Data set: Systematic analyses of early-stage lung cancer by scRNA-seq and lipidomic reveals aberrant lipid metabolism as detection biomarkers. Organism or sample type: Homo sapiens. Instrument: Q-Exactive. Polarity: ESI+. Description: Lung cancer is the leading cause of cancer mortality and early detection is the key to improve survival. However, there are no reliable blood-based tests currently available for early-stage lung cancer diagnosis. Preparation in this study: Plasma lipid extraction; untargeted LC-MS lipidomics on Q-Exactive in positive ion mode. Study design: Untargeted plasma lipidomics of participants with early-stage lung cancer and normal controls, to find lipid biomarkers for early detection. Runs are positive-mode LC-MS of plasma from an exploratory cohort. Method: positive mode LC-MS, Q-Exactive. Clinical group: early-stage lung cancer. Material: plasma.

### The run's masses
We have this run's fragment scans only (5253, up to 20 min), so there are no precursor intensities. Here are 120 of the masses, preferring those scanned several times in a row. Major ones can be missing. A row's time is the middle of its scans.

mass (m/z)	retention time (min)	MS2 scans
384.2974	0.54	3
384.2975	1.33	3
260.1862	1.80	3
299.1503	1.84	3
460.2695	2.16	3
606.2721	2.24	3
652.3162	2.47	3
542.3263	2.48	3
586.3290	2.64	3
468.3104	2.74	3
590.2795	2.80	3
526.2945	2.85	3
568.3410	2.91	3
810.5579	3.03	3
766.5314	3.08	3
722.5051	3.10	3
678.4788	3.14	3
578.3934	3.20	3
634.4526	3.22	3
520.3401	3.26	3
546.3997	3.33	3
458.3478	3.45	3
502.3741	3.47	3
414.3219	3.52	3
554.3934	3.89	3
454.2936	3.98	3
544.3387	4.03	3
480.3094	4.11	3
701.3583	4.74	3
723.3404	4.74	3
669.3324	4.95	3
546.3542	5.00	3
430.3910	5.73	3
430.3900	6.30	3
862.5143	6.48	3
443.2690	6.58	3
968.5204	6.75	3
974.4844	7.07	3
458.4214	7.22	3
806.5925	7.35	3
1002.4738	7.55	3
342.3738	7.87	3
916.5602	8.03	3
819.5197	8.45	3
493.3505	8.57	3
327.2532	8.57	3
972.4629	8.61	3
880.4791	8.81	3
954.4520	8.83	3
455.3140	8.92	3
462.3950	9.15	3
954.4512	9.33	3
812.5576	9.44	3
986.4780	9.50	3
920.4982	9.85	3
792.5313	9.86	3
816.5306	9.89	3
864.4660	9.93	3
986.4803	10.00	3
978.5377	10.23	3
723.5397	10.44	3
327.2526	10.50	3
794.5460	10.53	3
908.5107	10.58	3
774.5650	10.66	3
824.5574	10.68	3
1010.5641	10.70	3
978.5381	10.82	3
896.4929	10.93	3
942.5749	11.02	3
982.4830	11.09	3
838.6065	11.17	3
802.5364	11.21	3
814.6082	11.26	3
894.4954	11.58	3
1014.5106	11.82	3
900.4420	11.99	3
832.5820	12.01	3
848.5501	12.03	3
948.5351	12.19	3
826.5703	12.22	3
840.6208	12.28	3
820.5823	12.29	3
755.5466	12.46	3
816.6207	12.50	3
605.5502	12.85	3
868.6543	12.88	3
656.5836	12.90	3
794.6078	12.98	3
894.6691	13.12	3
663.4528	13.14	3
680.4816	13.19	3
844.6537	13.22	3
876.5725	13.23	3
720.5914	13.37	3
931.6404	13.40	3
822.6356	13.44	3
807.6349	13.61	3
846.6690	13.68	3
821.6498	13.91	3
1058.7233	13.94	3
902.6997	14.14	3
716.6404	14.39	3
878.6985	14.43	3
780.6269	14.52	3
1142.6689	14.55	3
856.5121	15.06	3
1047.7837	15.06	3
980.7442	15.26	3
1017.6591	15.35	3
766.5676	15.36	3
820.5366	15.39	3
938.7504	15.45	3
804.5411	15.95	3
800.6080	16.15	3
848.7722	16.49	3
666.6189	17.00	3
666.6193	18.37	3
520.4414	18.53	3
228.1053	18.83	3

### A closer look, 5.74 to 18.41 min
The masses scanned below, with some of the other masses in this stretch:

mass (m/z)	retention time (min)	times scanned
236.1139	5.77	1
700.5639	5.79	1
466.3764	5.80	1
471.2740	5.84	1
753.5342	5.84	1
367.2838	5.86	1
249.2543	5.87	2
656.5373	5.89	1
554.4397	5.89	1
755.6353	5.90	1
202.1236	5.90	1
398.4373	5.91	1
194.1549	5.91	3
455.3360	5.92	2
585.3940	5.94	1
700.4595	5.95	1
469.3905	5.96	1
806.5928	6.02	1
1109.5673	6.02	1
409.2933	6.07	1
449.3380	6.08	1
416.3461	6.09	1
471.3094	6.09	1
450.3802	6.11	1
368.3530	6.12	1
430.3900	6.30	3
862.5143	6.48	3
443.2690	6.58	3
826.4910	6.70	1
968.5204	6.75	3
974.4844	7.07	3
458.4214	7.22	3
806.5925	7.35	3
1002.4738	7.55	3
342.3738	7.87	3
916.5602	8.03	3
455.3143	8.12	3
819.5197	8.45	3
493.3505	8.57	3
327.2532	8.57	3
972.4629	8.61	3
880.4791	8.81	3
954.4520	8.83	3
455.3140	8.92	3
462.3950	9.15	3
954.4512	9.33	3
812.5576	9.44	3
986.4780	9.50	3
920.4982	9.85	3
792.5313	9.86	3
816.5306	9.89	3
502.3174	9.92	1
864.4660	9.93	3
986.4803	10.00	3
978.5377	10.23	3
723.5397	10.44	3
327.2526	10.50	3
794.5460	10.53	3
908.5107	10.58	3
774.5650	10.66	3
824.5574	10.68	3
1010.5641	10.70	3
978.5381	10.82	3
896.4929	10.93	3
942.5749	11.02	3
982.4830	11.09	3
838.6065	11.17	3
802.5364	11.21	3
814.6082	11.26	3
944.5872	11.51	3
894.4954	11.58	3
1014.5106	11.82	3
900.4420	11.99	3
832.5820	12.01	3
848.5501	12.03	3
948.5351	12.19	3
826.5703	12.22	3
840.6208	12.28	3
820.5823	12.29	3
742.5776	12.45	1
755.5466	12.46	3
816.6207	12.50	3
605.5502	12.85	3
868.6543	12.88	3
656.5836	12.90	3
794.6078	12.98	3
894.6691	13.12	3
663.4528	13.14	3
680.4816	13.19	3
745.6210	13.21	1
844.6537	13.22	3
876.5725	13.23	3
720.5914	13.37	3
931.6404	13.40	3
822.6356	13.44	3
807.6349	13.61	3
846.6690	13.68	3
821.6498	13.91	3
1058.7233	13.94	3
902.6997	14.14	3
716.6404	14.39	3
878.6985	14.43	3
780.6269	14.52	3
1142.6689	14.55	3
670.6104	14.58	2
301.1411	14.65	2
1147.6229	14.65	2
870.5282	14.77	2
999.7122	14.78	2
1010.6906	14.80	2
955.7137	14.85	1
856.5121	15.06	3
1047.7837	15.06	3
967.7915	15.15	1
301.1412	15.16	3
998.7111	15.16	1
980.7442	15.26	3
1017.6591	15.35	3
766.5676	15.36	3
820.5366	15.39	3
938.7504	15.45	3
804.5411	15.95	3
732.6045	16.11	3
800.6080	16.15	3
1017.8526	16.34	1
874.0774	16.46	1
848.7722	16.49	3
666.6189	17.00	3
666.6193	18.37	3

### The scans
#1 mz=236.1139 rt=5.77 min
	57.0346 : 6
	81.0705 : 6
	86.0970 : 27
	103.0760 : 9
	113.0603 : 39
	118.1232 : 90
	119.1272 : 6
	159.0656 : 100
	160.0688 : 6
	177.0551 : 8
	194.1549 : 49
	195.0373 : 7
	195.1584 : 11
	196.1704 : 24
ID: Best ion formula, uncertain: C9H18NO6+. (p = 0.72).
Annotated peaks: 57.0346 C3H5O+ loss of C6H13NO5 | 81.0705 C6H9+ loss of C3H9NO6 | 103.0760 C5H11O2+ loss of C4H7NO4 | 113.0603 C6H9O2+ loss of C3H9NO4 | 159.0656 C7H11O4+ loss of C2H7NO2

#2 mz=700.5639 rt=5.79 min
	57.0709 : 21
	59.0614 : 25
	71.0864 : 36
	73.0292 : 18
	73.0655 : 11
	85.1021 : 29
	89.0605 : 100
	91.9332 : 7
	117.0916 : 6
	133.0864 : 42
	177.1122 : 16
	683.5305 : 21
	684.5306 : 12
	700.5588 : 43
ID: Tentatively CCCCCCCCCCCCCCCCOCCOCCOCCOCCOCCOCCOCCOCCOCCOCCO or a related isomer (C36H74O11, [M+NH4]+). (p = 0.53).
Annotated peaks: 57.0709 C4H9+ | 71.0864 C5H11+ | 73.0292 C3H5O2+ | 73.0655 C4H9O+ | 85.1021 C6H13+ | 89.0605 C4H9O2+ | 117.0916 C6H13O2+ | 133.0864 C6H13O3+ | 177.1122 C8H17O4+ | 683.5305 C36H75O11+ loss of NH3 | 684.5306 C35H74NO11+ loss of CH4 | 700.5588 precursor

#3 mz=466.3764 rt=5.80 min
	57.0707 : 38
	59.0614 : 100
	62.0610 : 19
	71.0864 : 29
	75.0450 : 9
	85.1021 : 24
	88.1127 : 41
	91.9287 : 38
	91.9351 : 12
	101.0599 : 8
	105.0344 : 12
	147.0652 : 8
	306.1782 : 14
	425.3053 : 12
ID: By mass alone: 88.1127 C5H14N+, 85.1021 C6H13+, 75.0450 C3H7O2+, 71.0864 C5H11+, 62.0610 C2H8NO+, 59.0614 C2H7N2+, 57.0707 C4H9+.

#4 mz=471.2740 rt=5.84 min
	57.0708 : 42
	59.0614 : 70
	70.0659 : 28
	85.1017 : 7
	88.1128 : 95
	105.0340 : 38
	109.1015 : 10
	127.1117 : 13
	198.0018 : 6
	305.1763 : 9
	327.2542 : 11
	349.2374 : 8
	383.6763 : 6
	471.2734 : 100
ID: By mass alone: 109.1015 C8H13+, 88.1128 C5H14N+, 85.1017 C6H13+, 70.0659 C4H8N+, 59.0614 C2H7N2+, 57.0708 C4H9+. Often a marker: 70.0659 (proline immonium); isomers are possible.

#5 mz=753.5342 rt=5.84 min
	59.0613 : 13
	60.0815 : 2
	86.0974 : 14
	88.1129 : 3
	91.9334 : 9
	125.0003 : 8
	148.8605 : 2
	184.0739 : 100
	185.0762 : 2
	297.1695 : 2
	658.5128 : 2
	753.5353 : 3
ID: By mass alone: 86.0974 C5H12N+, 59.0613 C2H7N2+.

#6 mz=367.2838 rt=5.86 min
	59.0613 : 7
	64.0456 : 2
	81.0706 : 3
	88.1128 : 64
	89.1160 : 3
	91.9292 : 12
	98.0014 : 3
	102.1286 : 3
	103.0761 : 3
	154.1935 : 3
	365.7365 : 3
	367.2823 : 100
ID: By mass alone: 88.1128 C5H14N+, 59.0613 C2H7N2+.

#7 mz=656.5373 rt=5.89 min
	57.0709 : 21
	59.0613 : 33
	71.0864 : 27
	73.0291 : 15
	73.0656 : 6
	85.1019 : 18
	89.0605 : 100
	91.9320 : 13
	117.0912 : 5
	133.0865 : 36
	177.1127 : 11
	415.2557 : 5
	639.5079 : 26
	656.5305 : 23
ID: By mass alone: 89.0605 C4H9O2+, 85.1019 C6H13+, 73.0291 C3H5O2+, 71.0864 C5H11+, 59.0613 C2H7N2+, 57.0709 C4H9+. Often a marker: 89.0605 (polyethylene glycol unit); isomers are possible.

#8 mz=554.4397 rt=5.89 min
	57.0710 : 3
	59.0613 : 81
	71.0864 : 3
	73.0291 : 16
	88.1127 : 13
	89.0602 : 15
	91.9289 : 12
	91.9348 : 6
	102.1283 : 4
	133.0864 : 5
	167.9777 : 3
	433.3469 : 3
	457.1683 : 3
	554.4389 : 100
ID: By mass alone: 102.1283 C6H16N+, 89.0602 C4H9O2+, 88.1127 C5H14N+, 73.0291 C3H5O2+, 59.0613 C2H7N2+. Often a marker: 89.0602 (polyethylene glycol unit); isomers are possible.

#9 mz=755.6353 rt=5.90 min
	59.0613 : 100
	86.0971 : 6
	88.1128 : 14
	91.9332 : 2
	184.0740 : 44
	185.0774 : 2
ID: By mass alone: 88.1128 C5H14N+, 86.0971 C5H12N+, 59.0613 C2H7N2+.

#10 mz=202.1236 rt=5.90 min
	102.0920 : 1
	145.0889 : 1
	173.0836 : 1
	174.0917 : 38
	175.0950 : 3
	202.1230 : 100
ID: Tentatively 6-ethoxy-2,4-dimethylquinoline, CCOc1ccc2nc(C)cc(C)c2c1 (C13H15NO, [M+H]+). (p = 0.67).
Possible structures for C13H15NO [M+H]+ (probability): 67% 6-ethoxy-2,4-dimethylquinoline, CCOc1ccc2nc(C)cc(C)c2c1 | 33% not listed
Annotated peaks: 174.0917 C11H12NO+ loss of C2H4 | 202.1230 precursor

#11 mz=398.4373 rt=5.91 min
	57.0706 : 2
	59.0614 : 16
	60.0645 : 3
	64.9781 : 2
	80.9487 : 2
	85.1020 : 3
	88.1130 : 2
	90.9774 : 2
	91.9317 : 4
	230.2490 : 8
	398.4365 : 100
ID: By mass alone: 88.1130 C5H14N+, 85.1020 C6H13+, 59.0614 C2H7N2+, 57.0706 C4H9+.

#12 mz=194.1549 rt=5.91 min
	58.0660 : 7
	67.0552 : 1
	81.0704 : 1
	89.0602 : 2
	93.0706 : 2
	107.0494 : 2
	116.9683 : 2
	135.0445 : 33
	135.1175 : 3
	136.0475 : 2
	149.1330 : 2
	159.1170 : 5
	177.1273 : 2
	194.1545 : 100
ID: Ion C12H20NO+, likely [M+H]+ of C12H19NO; structure open.

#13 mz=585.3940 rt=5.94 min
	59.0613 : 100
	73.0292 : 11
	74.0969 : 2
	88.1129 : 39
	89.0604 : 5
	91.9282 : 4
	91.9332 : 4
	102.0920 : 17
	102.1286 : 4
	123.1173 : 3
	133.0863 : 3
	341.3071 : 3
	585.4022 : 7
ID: By mass alone: 88.1129 C5H14N+, 73.0292 C3H5O2+, 59.0613 C2H7N2+.

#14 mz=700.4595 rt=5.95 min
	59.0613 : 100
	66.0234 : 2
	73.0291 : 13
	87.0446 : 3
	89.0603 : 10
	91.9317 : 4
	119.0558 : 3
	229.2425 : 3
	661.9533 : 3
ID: By mass alone: 89.0603 C4H9O2+, 73.0291 C3H5O2+, 59.0613 C2H7N2+.

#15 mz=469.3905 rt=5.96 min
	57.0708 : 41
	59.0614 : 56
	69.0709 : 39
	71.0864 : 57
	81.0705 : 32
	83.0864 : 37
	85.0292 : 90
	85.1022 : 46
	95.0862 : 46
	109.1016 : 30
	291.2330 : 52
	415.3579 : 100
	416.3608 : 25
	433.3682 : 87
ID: Best ion formula, uncertain: C28H53O5+. A better scan would help confirm this. (p = 0.70).
Annotated peaks: 57.0708 C4H9+ | 69.0709 C5H9+ | 71.0864 C5H11+ | 81.0705 C6H9+ | 83.0864 C6H11+ | 85.0292 C4H5O2+ | 85.1022 C6H13+ | 95.0862 C7H11+ | 109.1016 C8H13+ | 415.3579 C28H47O2+ loss of 3 H2O | 433.3682 C28H49O3+ loss of 2 H2O

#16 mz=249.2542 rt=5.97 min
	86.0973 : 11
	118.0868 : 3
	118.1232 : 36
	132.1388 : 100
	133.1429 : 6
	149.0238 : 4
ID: By mass alone: 132.1388 C7H18NO+, 118.1232 C6H16NO+.

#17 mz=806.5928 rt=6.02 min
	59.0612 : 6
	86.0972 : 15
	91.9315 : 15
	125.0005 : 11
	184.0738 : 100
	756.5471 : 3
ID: A weak lead: PC 35:1;O2, C43H84NO10P, [M+H]+. (p = 0.57).
Annotated peaks: 86.0972 C5H12N+ | 125.0005 C2H6O4P+ | 184.0738 C5H15NO4P+

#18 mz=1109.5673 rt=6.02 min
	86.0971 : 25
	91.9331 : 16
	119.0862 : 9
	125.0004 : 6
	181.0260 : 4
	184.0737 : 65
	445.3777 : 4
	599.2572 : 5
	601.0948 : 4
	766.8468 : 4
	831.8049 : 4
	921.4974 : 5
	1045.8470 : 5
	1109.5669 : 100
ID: By mass alone: 119.0862 C9H11+, 86.0971 C5H12N+.

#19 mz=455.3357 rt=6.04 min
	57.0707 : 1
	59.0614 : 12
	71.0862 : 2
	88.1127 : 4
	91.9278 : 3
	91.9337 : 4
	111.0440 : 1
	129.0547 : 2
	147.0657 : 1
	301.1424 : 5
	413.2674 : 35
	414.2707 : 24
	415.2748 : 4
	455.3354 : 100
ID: Best ion formula, uncertain: C24H48NaO6+. Another ion of the same compound would help confirm this.

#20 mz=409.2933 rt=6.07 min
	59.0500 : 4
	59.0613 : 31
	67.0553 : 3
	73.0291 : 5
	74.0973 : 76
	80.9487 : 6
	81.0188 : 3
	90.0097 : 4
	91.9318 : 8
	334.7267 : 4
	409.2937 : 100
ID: By mass alone: 74.0973 C4H12N+, 73.0291 C3H5O2+, 59.0613 C2H7N2+, 59.0500 C3H7O+.

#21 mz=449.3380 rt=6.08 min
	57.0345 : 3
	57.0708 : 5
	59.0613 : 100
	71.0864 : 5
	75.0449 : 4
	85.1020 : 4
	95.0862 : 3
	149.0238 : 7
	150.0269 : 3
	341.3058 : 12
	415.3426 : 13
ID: Tentative formulas, best first: C26H45N2O4+ 0.82. The first would be C26H44N2O4 as [M+H]+. If C26H45N2O4+: fragments: 341.3058 C21H41O3+, 149.0238 C8H5O3+, 75.0449 C3H7O2+, 71.0864 C5H11+, 59.0613 C2H7N2+, 57.0708 C4H9+.

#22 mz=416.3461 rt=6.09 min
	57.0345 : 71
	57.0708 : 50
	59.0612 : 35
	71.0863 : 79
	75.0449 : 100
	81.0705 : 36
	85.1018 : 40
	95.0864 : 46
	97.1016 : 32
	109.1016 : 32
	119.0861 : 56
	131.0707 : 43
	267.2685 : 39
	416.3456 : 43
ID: Best ion formula, uncertain: C24H47O5+.

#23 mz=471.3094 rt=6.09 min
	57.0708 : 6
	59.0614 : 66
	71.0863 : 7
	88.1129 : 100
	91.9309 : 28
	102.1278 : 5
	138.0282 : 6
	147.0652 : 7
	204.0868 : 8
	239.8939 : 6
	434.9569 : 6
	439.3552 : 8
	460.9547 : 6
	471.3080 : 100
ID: Best ion formula, uncertain: C24H48KO6+. Another ion of the same compound would help confirm this. Some main peaks are unassigned, so the spectrum may be mixed.

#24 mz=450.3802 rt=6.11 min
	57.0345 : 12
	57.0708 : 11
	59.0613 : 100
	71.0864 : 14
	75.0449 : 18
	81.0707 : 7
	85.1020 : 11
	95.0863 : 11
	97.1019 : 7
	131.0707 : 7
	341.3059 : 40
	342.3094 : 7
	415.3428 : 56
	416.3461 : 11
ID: Best ion formula, uncertain: C24H52NO6+. (p = 0.74).
Possible structures for C24H48O6 [M+NH4]+ (probability): 33% 3-(2,3-Dihydroxypropoxy)-2-hydroxypropyl stearate, CCCCCCCCCCCCCCCCCC(=O)OCC(O)COCC(O)CO | 4% CCCCCCCCCCCCCCCCCC(=O)OC(CO)COCC(O)CO | 3% CC(C)CCCCCCCCCCCCCCC(=O)OCC(O)COCC(O)CO | 60% not listed
Annotated peaks: 57.0345 C3H5O+ | 57.0708 C4H9+ | 71.0864 C5H11+ | 75.0449 C3H7O2+ | 81.0707 C6H9+ | 85.1020 C6H13+ | 95.0863 C7H11+ | 97.1019 C7H13+ | 131.0707 C6H11O3+ | 341.3059 C21H41O3+ | 415.3428 C24H47O5+ loss of H2O + NH3

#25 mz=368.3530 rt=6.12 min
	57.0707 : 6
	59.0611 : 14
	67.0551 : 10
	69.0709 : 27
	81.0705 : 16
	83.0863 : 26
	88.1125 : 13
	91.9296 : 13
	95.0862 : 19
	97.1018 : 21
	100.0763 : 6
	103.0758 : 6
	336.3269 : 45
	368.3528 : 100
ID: Ion C23H46NO2+, likely [M+H]+ of C23H45NO2; structure open. A better scan would help confirm this. (p = 0.87).
Annotated peaks: 57.0707 C4H9+ | 67.0551 C5H7+ | 69.0709 C5H9+ | 81.0705 C6H9+ | 83.0863 C6H11+ | 88.1125 C5H14N+ | 95.0862 C7H11+ | 97.1018 C7H13+ | 100.0763 C5H10NO+ | 103.0758 C5H11O2+ | 336.3269 C22H42NO+ loss of CH4O | 368.3528 precursor

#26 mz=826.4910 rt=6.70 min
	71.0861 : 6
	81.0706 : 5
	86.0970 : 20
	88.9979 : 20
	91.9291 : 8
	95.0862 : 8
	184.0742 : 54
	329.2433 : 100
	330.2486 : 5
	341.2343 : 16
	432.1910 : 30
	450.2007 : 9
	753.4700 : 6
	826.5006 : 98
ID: By mass alone: 95.0862 C7H11+, 86.0970 C5H12N+, 71.0861 C5H11+.

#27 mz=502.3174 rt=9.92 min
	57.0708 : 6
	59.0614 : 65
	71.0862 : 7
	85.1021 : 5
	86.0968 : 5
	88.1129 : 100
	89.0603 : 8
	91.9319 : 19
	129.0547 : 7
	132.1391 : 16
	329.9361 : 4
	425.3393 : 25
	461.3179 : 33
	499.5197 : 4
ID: By mass alone: 132.1391 C7H18NO+, 89.0603 C4H9O2+, 88.1129 C5H14N+, 85.1021 C6H13+, 71.0862 C5H11+, 59.0614 C2H7N2+, 57.0708 C4H9+.

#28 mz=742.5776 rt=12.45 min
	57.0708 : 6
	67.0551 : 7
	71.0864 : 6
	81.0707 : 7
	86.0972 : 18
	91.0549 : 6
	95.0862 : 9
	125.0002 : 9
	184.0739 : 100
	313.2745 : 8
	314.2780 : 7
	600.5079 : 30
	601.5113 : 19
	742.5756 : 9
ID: Level 3: PC O-34:3 | C42H80NO7P | [M+H]+.
Annotated peaks: 57.0708 C4H9+ | 67.0551 C5H7+ | 71.0864 C5H11+ | 81.0707 C6H9+ | 86.0972 C5H12N+ | 91.0549 C7H7+ | 95.0862 C7H11+ | 125.0002 C2H6O4P+ | 184.0739 C5H15NO4P+ | 313.2745 C19H37O3+ | 742.5756 precursor

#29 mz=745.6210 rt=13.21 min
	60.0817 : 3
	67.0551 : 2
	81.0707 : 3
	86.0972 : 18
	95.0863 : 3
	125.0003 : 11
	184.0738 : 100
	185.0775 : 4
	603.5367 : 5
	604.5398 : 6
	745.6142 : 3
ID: SM 37:1;O2, C42H85N2O6P, [M+H]+; sphingomyelin by its class-specific fragments.
Annotated peaks: 86.0972 C5H12N+ | 125.0003 C2H6O4P+ | 184.0738 C5H15NO4P+

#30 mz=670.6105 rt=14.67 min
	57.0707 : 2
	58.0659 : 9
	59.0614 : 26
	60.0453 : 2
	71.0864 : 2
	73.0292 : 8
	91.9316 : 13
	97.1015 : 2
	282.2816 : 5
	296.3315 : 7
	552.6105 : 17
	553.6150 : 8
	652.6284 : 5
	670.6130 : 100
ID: Composition C42H81NNaO3+; not identified further. Another ion of the same compound would help confirm this.

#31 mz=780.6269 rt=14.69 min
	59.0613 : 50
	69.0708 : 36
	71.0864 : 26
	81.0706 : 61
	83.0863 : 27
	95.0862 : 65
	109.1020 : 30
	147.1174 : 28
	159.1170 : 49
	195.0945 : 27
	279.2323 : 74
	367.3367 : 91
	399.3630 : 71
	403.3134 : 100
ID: By mass alone: 147.1174 C11H15+, 109.1020 C8H13+, 95.0862 C7H11+, 83.0863 C6H11+, 81.0706 C6H9+, 71.0864 C5H11+, 69.0708 C5H9+, 59.0613 C2H7N2+.

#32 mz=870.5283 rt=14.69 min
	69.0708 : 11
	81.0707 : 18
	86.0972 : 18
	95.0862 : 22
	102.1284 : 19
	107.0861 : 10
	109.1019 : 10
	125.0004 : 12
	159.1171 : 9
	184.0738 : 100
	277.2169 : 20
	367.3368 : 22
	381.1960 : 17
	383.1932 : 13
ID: By mass alone: 109.1019 C8H13+, 107.0861 C8H11+, 102.1284 C6H16N+, 95.0862 C7H11+, 86.0972 C5H12N+, 81.0707 C6H9+, 69.0708 C5H9+.

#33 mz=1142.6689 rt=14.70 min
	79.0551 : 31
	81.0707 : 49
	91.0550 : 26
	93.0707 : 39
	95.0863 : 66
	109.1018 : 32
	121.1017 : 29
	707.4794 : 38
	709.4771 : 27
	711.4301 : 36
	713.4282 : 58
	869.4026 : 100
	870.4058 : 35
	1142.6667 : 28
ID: By mass alone: 121.1017 C9H13+, 109.1018 C8H13+, 95.0863 C7H11+, 93.0707 C7H9+, 91.0550 C7H7+, 81.0707 C6H9+, 79.0551 C6H7+. Often a marker: 91.0550 (benzyl or tropylium); isomers are possible.

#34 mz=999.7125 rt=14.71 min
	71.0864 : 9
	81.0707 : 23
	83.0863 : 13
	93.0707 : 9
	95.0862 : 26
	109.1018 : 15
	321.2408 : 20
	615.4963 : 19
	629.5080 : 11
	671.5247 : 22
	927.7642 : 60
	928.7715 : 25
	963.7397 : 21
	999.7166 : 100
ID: Precursor loses HCl to 963.7397. By mass alone: 109.1018 C8H13+, 95.0862 C7H11+, 93.0707 C7H9+, 83.0863 C6H11+, 81.0707 C6H9+, 71.0864 C5H11+.

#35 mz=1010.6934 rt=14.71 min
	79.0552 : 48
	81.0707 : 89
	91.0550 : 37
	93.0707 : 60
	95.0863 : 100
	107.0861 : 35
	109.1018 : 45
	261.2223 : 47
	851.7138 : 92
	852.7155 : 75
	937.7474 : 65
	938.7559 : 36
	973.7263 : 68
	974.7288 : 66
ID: By mass alone: 109.1018 C8H13+, 107.0861 C8H11+, 95.0863 C7H11+, 93.0707 C7H9+, 91.0550 C7H7+, 81.0707 C6H9+, 79.0552 C6H7+. Often a marker: 91.0550 (benzyl or tropylium); isomers are possible.

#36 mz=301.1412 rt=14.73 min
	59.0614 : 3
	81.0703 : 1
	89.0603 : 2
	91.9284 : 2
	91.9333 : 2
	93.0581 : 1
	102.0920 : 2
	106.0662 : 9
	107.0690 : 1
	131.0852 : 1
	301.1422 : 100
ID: Tentative formulas, best first: C14H17N6O2+ 0.37. By mass alone: 106.0662 C7H8N+, 89.0603 C4H9O2+, 81.0703 C6H9+, 59.0614 C2H7N2+. Often a marker: 89.0603 (polyethylene glycol unit); isomers are possible.

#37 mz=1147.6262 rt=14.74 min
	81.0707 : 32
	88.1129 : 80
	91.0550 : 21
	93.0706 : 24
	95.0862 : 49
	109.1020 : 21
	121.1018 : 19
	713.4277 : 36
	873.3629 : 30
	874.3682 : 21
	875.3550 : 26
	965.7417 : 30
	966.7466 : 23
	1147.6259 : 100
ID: By mass alone: 121.1018 C9H13+, 109.1020 C8H13+, 95.0862 C7H11+, 93.0706 C7H9+, 91.0550 C7H7+, 88.1129 C5H14N+, 81.0707 C6H9+. Often a marker: 91.0550 (benzyl or tropylium); isomers are possible.

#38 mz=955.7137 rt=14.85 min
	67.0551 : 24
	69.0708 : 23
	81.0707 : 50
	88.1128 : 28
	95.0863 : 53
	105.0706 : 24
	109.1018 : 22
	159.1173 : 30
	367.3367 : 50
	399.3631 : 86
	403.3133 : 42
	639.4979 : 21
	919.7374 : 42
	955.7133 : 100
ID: Precursor loses HCl to 919.7374. By mass alone: 159.1173 C12H15+, 109.1018 C8H13+, 105.0706 C8H9+, 95.0863 C7H11+, 88.1128 C5H14N+, 81.0707 C6H9+, 69.0708 C5H9+, 67.0551 C5H7+.

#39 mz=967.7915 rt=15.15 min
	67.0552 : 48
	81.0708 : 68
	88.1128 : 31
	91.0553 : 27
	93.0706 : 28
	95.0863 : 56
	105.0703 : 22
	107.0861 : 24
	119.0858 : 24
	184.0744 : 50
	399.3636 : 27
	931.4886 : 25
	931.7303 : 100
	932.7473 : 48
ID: By mass alone: 119.0858 C9H11+, 107.0861 C8H11+, 105.0703 C8H9+, 95.0863 C7H11+, 93.0706 C7H9+, 91.0553 C7H7+, 88.1128 C5H14N+, 81.0708 C6H9+, 67.0552 C5H7+. Often a marker: 91.0553 (benzyl or tropylium); isomers are possible.

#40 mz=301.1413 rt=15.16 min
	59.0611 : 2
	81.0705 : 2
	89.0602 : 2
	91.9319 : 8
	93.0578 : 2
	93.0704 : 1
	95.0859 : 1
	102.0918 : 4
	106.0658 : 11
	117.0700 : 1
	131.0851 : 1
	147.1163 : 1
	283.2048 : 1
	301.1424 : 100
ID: Best ion formula, uncertain: C16H22NaO4+. A better scan would help confirm this.

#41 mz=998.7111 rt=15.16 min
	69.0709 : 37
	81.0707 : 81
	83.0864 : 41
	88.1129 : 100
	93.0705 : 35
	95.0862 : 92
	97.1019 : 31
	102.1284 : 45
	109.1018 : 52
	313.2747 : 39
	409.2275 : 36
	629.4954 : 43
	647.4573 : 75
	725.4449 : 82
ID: By mass alone: 109.1018 C8H13+, 102.1284 C6H16N+, 97.1019 C7H13+, 95.0862 C7H11+, 93.0705 C7H9+, 88.1129 C5H14N+, 83.0864 C6H11+, 81.0707 C6H9+, 69.0709 C5H9+.

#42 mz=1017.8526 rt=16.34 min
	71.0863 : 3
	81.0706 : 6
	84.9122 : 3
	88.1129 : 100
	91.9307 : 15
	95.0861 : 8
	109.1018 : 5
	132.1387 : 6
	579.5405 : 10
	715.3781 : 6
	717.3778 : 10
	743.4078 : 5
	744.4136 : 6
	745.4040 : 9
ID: Best ion formula, uncertain: C65H113N2O6+. Another ion of the same compound would help confirm this. (p = 0.82).
Annotated peaks: 81.0706 C6H9+ | 88.1129 C5H14N+ | 95.0861 C7H11+ | 109.1018 C8H13+ | 132.1387 C7H18NO+ | 579.5405 C37H71O4+

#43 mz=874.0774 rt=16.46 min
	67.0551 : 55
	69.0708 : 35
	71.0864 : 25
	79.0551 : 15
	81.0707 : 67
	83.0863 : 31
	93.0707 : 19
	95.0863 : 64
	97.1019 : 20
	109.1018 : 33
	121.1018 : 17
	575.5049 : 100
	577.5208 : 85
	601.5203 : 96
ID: By mass alone: 121.1018 C9H13+, 109.1018 C8H13+, 97.1019 C7H13+, 95.0863 C7H11+, 93.0707 C7H9+, 83.0863 C6H11+, 81.0707 C6H9+, 79.0551 C6H7+, 71.0864 C5H11+, 69.0708 C5H9+, 67.0551 C5H7+.

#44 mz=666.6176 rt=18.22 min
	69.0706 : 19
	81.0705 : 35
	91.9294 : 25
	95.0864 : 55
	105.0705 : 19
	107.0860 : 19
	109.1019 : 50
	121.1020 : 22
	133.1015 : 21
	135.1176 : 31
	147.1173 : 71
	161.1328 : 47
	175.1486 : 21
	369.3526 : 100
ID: Composition C45H80NO2+; not identified further. A better scan would help confirm this. (p = 0.97).
Annotated peaks: 69.0706 C5H9+ | 81.0705 C6H9+ | 95.0864 C7H11+ | 105.0705 C8H9+ | 107.0860 C8H11+ | 109.1019 C8H13+ | 121.1020 C9H13+ | 133.1015 C10H13+ | 135.1176 C10H15+ | 147.1173 C11H15+ | 161.1328 C12H17+ | 175.1486 C13H19+ | 369.3526 C27H45+

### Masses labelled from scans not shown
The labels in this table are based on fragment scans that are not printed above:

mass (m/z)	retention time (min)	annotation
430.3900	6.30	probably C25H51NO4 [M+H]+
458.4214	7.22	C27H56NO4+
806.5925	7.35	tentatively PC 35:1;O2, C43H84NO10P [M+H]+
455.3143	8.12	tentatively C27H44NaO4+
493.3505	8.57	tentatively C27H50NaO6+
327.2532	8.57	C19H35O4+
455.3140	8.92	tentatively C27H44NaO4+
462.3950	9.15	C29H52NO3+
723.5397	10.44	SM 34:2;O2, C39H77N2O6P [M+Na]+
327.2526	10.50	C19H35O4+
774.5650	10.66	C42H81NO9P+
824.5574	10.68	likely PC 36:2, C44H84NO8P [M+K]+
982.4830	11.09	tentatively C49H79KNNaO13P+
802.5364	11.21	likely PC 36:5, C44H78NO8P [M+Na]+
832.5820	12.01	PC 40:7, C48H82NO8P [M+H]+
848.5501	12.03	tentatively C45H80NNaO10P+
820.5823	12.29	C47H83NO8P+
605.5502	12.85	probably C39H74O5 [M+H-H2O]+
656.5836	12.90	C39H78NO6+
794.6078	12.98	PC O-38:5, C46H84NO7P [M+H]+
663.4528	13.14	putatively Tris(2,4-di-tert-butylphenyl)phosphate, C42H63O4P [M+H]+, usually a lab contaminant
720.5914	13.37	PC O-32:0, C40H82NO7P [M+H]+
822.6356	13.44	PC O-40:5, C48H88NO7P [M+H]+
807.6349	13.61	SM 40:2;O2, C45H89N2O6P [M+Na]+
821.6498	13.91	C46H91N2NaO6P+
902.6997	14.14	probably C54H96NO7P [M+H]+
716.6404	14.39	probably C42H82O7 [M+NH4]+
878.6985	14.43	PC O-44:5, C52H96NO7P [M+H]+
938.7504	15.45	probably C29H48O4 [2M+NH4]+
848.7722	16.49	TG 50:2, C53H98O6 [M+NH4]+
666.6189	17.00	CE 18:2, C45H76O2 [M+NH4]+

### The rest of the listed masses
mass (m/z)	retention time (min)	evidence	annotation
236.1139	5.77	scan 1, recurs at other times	tentatively C9H18NO6+ (perhaps background, or a peak's tail)
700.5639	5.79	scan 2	tentatively CCCCCCCCCCCCCCCCOCCOCCOCCOCCOCCOCCOCCOCCOCCOCCO or an isomer, C36H74O11 [M+NH4]+, usually a lab contaminant
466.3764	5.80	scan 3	unlabelled
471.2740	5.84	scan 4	unlabelled
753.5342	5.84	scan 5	unlabelled
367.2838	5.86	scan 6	unlabelled
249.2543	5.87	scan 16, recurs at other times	unlabelled (perhaps background, or a peak's tail)
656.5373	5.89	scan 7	unlabelled
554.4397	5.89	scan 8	unlabelled
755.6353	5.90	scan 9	unlabelled
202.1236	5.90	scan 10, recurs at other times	tentatively 6-ethoxy-2,4-dimethylquinoline, C13H15NO [M+H]+ (perhaps background, or a peak's tail)
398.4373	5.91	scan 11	unlabelled
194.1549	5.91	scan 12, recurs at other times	probably C12H19NO [M+H]+ (perhaps background, or a peak's tail)
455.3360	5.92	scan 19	tentatively C24H48NaO6+
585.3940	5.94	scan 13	unlabelled
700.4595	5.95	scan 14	unlabelled
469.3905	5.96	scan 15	tentatively C28H53O5+
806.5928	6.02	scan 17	tentatively PC 35:1;O2, C43H84NO10P [M+H]+
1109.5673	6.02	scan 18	unlabelled
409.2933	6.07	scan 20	unlabelled
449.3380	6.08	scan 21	unlabelled
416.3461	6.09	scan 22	perhaps an isotope peak of C24H47O5+
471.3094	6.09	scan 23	tentatively C24H48KO6+ (the spectrum may be mixed)
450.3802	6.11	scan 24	tentatively C24H52NO6+
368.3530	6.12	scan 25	probably C23H45NO2 [M+H]+
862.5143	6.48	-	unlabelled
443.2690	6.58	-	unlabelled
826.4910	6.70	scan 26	unlabelled
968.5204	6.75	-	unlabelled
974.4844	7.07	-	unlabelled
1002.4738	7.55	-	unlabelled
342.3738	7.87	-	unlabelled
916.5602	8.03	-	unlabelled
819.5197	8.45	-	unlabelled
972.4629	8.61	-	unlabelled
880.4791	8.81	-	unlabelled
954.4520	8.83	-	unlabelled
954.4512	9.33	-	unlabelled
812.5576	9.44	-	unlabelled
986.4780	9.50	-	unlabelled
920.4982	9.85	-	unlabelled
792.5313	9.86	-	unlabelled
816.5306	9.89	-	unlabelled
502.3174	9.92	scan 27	unlabelled
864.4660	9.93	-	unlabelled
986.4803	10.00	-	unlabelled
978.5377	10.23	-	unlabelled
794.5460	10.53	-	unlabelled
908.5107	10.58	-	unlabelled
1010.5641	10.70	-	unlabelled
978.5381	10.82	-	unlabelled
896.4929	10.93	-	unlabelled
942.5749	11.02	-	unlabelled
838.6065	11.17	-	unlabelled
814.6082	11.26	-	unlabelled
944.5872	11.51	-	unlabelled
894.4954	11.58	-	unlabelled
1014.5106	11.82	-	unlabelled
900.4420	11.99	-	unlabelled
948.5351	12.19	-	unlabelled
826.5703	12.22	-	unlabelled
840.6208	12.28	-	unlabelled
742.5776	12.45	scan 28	PC O-34:3, C42H80NO7P [M+H]+
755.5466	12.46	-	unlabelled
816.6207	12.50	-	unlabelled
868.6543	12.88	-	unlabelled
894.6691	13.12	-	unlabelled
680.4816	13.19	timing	probably [M+NH4]+ of the molecule that gives 663.4528 (putatively Tris(2,4-di-tert-butylphenyl)phosphate), usually a lab contaminant
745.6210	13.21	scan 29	SM 37:1;O2, C42H85N2O6P [M+H]+
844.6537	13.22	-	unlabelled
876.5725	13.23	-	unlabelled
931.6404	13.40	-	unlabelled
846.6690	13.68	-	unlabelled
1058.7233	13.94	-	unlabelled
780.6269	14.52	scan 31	unlabelled
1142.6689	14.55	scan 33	unlabelled
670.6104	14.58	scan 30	probably C42H81NNaO3+
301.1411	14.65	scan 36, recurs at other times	unlabelled (perhaps background, or a peak's tail)
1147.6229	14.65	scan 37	unlabelled
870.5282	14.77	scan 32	unlabelled
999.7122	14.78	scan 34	unlabelled
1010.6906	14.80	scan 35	unlabelled
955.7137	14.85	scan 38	unlabelled
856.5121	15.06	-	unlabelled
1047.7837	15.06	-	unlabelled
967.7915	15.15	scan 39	unlabelled
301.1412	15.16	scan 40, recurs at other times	tentatively C16H22NaO4+ (perhaps background, or a peak's tail)
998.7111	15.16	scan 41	unlabelled
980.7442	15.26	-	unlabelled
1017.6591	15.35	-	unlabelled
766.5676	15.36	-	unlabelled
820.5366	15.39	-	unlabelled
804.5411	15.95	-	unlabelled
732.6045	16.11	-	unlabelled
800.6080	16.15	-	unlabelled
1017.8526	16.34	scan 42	tentatively C65H113N2O6+
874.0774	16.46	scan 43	unlabelled
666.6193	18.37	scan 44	probably C45H80NO2+

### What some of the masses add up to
- At 13.14 min, 2 masses probably come from one molecule, putatively Tris(2,4-di-tert-butylphenyl)phosphate (C42H63O4P), usually a lab contaminant: 663.4528 [M+H]+ and 680.4816 [M+NH4]+.